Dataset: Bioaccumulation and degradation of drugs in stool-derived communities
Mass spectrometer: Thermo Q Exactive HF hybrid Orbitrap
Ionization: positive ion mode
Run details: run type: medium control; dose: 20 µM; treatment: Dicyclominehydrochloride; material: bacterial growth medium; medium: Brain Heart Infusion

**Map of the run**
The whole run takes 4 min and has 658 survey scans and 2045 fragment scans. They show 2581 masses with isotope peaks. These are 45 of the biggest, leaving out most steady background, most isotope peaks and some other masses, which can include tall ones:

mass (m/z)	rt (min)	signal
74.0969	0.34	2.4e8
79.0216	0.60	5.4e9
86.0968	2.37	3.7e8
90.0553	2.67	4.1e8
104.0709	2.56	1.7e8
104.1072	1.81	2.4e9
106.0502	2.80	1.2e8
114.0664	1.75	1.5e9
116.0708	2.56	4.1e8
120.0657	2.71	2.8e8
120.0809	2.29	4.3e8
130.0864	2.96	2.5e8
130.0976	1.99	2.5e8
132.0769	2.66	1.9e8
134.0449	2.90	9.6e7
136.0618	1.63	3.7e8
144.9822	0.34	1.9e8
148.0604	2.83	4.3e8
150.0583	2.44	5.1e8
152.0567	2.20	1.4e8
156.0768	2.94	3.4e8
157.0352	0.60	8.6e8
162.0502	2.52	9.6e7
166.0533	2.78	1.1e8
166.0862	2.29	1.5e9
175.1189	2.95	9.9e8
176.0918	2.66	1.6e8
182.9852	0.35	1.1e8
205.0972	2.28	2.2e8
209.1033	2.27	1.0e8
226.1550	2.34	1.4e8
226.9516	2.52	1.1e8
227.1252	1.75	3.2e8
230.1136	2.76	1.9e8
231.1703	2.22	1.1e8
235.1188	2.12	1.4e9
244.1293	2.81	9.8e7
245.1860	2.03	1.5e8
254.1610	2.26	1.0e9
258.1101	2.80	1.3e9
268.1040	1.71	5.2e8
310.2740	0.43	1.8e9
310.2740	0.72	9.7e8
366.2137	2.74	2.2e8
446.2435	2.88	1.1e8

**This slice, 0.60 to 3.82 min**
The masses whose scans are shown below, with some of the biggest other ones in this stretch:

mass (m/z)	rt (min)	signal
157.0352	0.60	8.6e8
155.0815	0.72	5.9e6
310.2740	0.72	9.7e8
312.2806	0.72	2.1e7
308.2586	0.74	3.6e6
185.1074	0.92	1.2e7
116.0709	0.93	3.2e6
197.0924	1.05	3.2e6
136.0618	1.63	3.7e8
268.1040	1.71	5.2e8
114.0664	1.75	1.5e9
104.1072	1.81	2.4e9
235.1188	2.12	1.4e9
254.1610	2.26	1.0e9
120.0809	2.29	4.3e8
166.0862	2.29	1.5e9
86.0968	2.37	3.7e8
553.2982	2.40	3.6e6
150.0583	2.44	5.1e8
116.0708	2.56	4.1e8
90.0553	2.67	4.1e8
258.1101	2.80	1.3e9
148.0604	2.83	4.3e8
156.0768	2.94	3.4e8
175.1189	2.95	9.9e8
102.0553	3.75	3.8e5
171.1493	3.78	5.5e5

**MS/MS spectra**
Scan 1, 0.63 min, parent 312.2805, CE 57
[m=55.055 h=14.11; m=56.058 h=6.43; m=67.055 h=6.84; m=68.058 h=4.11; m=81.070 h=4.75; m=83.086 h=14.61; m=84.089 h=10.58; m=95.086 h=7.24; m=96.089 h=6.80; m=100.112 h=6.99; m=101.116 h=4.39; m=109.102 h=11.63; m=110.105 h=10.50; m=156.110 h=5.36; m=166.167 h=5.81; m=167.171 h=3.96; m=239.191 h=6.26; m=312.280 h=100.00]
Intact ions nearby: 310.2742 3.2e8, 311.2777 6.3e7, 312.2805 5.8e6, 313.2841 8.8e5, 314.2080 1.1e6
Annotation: By mass alone: 109.102 C8H13+, 100.112 C6H14N+, 95.086 C7H11+, 83.086 C6H11+, 81.070 C6H9+, 67.055 C5H7+, 55.055 C4H7+. No formula scored well. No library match.

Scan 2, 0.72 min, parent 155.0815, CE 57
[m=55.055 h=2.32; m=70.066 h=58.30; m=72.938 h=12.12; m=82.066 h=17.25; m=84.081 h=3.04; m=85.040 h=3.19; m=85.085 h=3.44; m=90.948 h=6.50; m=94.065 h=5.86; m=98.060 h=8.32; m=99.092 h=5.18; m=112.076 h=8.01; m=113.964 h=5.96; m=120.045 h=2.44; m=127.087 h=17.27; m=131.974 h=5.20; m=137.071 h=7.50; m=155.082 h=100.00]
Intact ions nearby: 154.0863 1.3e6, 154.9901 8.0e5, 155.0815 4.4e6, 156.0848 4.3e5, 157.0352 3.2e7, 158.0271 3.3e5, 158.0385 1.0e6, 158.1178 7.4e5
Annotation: Ion formula C7H11N2O2+; adduct and structure open. Confidence 1.00.
Assigned peaks:
70.066 C4H8N+
82.066 C5H8N+
84.081 C5H10N+
85.040 C3H5N2O+
94.065 C6H8N+
98.060 C5H8NO+
99.092 C5H11N2+
112.076 C6H10NO+
120.045 C7H6NO+
127.087 C6H11N2O+
137.071 C7H9N2O+
155.082 C7H11N2O2+ (precursor)

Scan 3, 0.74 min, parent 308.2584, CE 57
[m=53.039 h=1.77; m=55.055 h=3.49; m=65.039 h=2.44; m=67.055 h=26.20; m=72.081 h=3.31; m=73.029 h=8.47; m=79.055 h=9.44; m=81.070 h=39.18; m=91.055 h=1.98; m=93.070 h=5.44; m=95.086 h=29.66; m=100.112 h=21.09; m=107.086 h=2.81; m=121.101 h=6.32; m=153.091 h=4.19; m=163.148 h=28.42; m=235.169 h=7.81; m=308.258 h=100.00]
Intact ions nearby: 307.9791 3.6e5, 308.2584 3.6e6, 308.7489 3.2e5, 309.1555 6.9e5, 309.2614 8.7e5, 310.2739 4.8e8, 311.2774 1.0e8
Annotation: Ion formula C19H34NO2+; adduct and structure open. Confidence 0.99.
Assigned peaks:
53.039 C4H5+
55.055 C4H7+
65.039 C5H5+
67.055 C5H7+
72.081 C4H10N+
73.029 C3H5O2+
79.055 C6H7+
81.070 C6H9+
91.055 C7H7+
93.070 C7H9+
95.086 C7H11+
100.112 C6H14N+
107.086 C8H11+
121.101 C9H13+
153.091 C9H13O2+
163.148 C12H19+
308.258 C19H34NO2+ (precursor)

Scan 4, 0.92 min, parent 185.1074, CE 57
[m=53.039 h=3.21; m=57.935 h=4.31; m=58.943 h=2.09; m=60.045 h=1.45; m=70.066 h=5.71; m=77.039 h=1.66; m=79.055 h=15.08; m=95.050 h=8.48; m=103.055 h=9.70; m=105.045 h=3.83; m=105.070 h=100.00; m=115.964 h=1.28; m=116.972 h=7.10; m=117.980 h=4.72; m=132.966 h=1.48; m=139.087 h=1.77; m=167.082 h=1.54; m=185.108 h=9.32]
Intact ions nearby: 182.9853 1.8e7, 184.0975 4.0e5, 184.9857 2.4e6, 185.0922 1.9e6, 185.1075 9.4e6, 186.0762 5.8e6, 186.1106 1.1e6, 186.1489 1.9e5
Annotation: Likely formula C12H13N2 ([M]+, ion C12H13N2+). Confidence 0.93.
Possible structures for C12H13N2 [M]+ (probability):
1-[(3-methylphenyl)methyl]pyrazin-1-ium, Cc1cccc(C[n+]2ccncc2)c1 0.43
1-[(4-methylphenyl)methyl]pyrazin-1-ium, Cc1ccc(C[n+]2ccncc2)cc1 0.14
1-[(2-methylphenyl)methyl]pyrazin-1-ium, Cc1ccccc1C[n+]1ccncc1 0.07
1-(2-phenylethyl)pyrazin-1-ium, c1ccc(CC[n+]2ccncc2)cc1 0.04
not listed 0.32
Assigned peaks:
70.066 C4H8N+
79.055 C6H7+
103.055 C8H7+
105.070 C8H9+
185.108 C12H13N2+ (precursor)

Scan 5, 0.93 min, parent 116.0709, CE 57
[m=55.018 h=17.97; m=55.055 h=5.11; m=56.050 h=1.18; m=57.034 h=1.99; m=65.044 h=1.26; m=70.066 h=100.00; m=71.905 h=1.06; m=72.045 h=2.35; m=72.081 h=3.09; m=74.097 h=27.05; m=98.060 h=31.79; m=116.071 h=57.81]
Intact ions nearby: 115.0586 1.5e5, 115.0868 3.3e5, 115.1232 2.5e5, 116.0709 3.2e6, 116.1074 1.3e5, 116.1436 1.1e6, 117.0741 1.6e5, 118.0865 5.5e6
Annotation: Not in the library, but it fragments like 5-aminolevulinic acid (NCC(=O)CCC(=O)O) offset by -15.9949 = -O. Formula C5H9NO2, [M+H]+. The formula is firmer than the structure.
Assigned peaks:
55.018 C3H3O+
55.055 C4H7+
56.050 C3H6N+
57.034 C3H5O+
70.066 C4H8N+
72.045 C3H6NO+
98.060 C5H8NO+
116.071 C5H10NO2+ (precursor)

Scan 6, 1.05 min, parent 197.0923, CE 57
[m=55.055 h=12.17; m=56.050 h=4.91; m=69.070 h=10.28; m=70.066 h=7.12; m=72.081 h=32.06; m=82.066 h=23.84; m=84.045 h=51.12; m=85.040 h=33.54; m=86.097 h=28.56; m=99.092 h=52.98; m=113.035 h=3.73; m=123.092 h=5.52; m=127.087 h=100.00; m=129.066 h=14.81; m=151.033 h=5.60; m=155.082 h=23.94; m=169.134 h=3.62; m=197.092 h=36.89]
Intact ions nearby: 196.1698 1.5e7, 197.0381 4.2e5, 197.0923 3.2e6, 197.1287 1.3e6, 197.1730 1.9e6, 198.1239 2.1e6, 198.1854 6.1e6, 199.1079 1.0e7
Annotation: Ion formula C9H13N2O3+; adduct and structure open. Confidence 0.92.
Assigned peaks:
55.055 C4H7+
56.050 C3H6N+
69.070 C5H9+
70.066 C4H8N+
72.081 C4H10N+
82.066 C5H8N+
84.045 C4H6NO+
85.040 C3H5N2O+
99.092 C5H11N2+
123.092 C7H11N2+
127.087 C6H11N2O+
129.066 C5H9N2O2+
155.082 C7H11N2O2+
197.092 C9H13N2O3+ (precursor)

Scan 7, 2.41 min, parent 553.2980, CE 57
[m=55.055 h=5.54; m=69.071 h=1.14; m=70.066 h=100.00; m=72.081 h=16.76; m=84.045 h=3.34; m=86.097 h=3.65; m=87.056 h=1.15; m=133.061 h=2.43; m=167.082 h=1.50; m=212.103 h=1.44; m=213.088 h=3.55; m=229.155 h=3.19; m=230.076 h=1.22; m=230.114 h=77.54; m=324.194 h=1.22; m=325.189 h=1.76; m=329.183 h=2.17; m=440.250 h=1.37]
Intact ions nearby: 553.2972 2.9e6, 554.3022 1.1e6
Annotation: Ion formula C25H41N6O8+; adduct and structure open. This scan alone may not settle the call. Confidence 0.97.
Assigned peaks:
55.055 C4H7+
70.066 C4H8N+
72.081 C4H10N+
230.114 C9H16N3O4+

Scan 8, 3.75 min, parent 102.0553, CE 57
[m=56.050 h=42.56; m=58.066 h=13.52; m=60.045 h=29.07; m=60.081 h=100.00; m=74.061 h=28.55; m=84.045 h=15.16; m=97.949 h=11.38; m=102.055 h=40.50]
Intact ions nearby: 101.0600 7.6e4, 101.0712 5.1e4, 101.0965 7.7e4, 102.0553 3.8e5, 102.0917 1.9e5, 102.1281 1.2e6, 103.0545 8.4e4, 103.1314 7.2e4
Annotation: Ion formula C4H8NO2+; adduct and structure open. May be an in-source fragment. Confidence 1.00. The spectrum may be mixed.
Assigned peaks:
56.050 C3H6N+
58.066 C3H8N+
60.045 C2H6NO+
74.061 C3H8NO+
84.045 C4H6NO+
102.055 C4H8NO2+ (precursor)

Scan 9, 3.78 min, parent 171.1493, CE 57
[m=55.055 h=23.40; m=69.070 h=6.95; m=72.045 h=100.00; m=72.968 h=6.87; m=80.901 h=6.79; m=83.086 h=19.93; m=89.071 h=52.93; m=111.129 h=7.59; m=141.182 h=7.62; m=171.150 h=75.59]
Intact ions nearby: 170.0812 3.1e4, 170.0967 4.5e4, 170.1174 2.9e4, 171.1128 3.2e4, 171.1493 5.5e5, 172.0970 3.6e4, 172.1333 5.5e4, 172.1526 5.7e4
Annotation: Likely formula C9H18N2O ([M+H]+, ion C9H19N2O+). Confidence 0.88.
Possible structures for C9H18N2O [M+H]+ (probability):
3-Cyclohexyl-1,1-dimethylurea, CN(C)C(=O)NC1CCCCC1 0.27
not listed 0.73
Assigned peaks:
55.055 C4H7+
69.070 C5H9+
72.045 C3H6NO+
83.086 C6H11+
89.071 C3H9N2O+
171.150 C9H19N2O+ (precursor)

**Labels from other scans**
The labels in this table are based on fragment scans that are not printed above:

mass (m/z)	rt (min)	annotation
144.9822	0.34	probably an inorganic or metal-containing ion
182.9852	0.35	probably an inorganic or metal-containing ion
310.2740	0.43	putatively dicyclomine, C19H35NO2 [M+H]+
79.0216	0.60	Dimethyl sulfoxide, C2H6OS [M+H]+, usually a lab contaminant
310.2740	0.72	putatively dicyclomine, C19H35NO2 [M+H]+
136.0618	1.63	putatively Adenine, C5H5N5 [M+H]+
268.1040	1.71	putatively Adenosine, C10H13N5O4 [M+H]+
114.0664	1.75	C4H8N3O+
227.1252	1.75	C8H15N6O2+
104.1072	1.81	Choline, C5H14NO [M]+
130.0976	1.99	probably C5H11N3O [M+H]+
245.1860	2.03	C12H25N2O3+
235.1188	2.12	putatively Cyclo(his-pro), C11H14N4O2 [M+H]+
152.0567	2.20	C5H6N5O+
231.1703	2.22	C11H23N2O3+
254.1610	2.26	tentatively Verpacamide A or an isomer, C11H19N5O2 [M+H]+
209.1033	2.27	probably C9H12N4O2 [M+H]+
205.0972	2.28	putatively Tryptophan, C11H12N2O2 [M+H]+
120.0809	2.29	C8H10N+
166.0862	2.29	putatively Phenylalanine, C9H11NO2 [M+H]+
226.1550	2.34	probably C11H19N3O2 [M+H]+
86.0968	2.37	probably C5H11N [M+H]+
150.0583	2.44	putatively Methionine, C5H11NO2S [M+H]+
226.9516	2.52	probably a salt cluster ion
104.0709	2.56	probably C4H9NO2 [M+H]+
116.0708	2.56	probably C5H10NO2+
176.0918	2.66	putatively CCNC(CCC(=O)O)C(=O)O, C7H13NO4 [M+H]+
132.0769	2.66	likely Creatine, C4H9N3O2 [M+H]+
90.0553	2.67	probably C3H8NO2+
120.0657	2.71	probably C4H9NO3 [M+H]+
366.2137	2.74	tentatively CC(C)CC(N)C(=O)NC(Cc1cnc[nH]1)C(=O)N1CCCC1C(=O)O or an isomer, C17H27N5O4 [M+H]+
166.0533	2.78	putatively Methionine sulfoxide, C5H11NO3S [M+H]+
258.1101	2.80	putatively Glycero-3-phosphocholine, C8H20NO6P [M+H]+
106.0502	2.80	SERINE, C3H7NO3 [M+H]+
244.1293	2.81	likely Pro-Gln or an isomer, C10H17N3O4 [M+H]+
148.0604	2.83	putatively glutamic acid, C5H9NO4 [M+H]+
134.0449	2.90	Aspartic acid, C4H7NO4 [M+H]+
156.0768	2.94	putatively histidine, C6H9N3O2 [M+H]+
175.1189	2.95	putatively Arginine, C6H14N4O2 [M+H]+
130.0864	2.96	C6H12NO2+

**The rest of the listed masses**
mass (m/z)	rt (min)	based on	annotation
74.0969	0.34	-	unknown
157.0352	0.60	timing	probably [2M+H]+ of the molecule that gives 79.0216 (Dimethyl sulfoxide), usually a lab contaminant
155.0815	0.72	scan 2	C7H11N2O2+
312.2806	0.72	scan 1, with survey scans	probably an isotope peak of 310.2740
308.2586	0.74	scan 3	C19H34NO2+
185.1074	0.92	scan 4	probably C12H13N2 [M]+
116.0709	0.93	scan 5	probably C5H9NO2 [M+H]+
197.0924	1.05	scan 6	C9H13N2O3+
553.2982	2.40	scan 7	probably C25H41N6O8+
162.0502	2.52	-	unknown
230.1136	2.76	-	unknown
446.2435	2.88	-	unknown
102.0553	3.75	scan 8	C4H8NO2+ (the spectrum may be mixed)
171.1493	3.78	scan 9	probably C9H18N2O [M+H]+

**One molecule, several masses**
- At 0.60 min, 2 masses probably come from one molecule, Dimethyl sulfoxide (C2H6OS), usually a lab contaminant: 79.0216 [M+H]+ and 157.0352 [2M+H]+.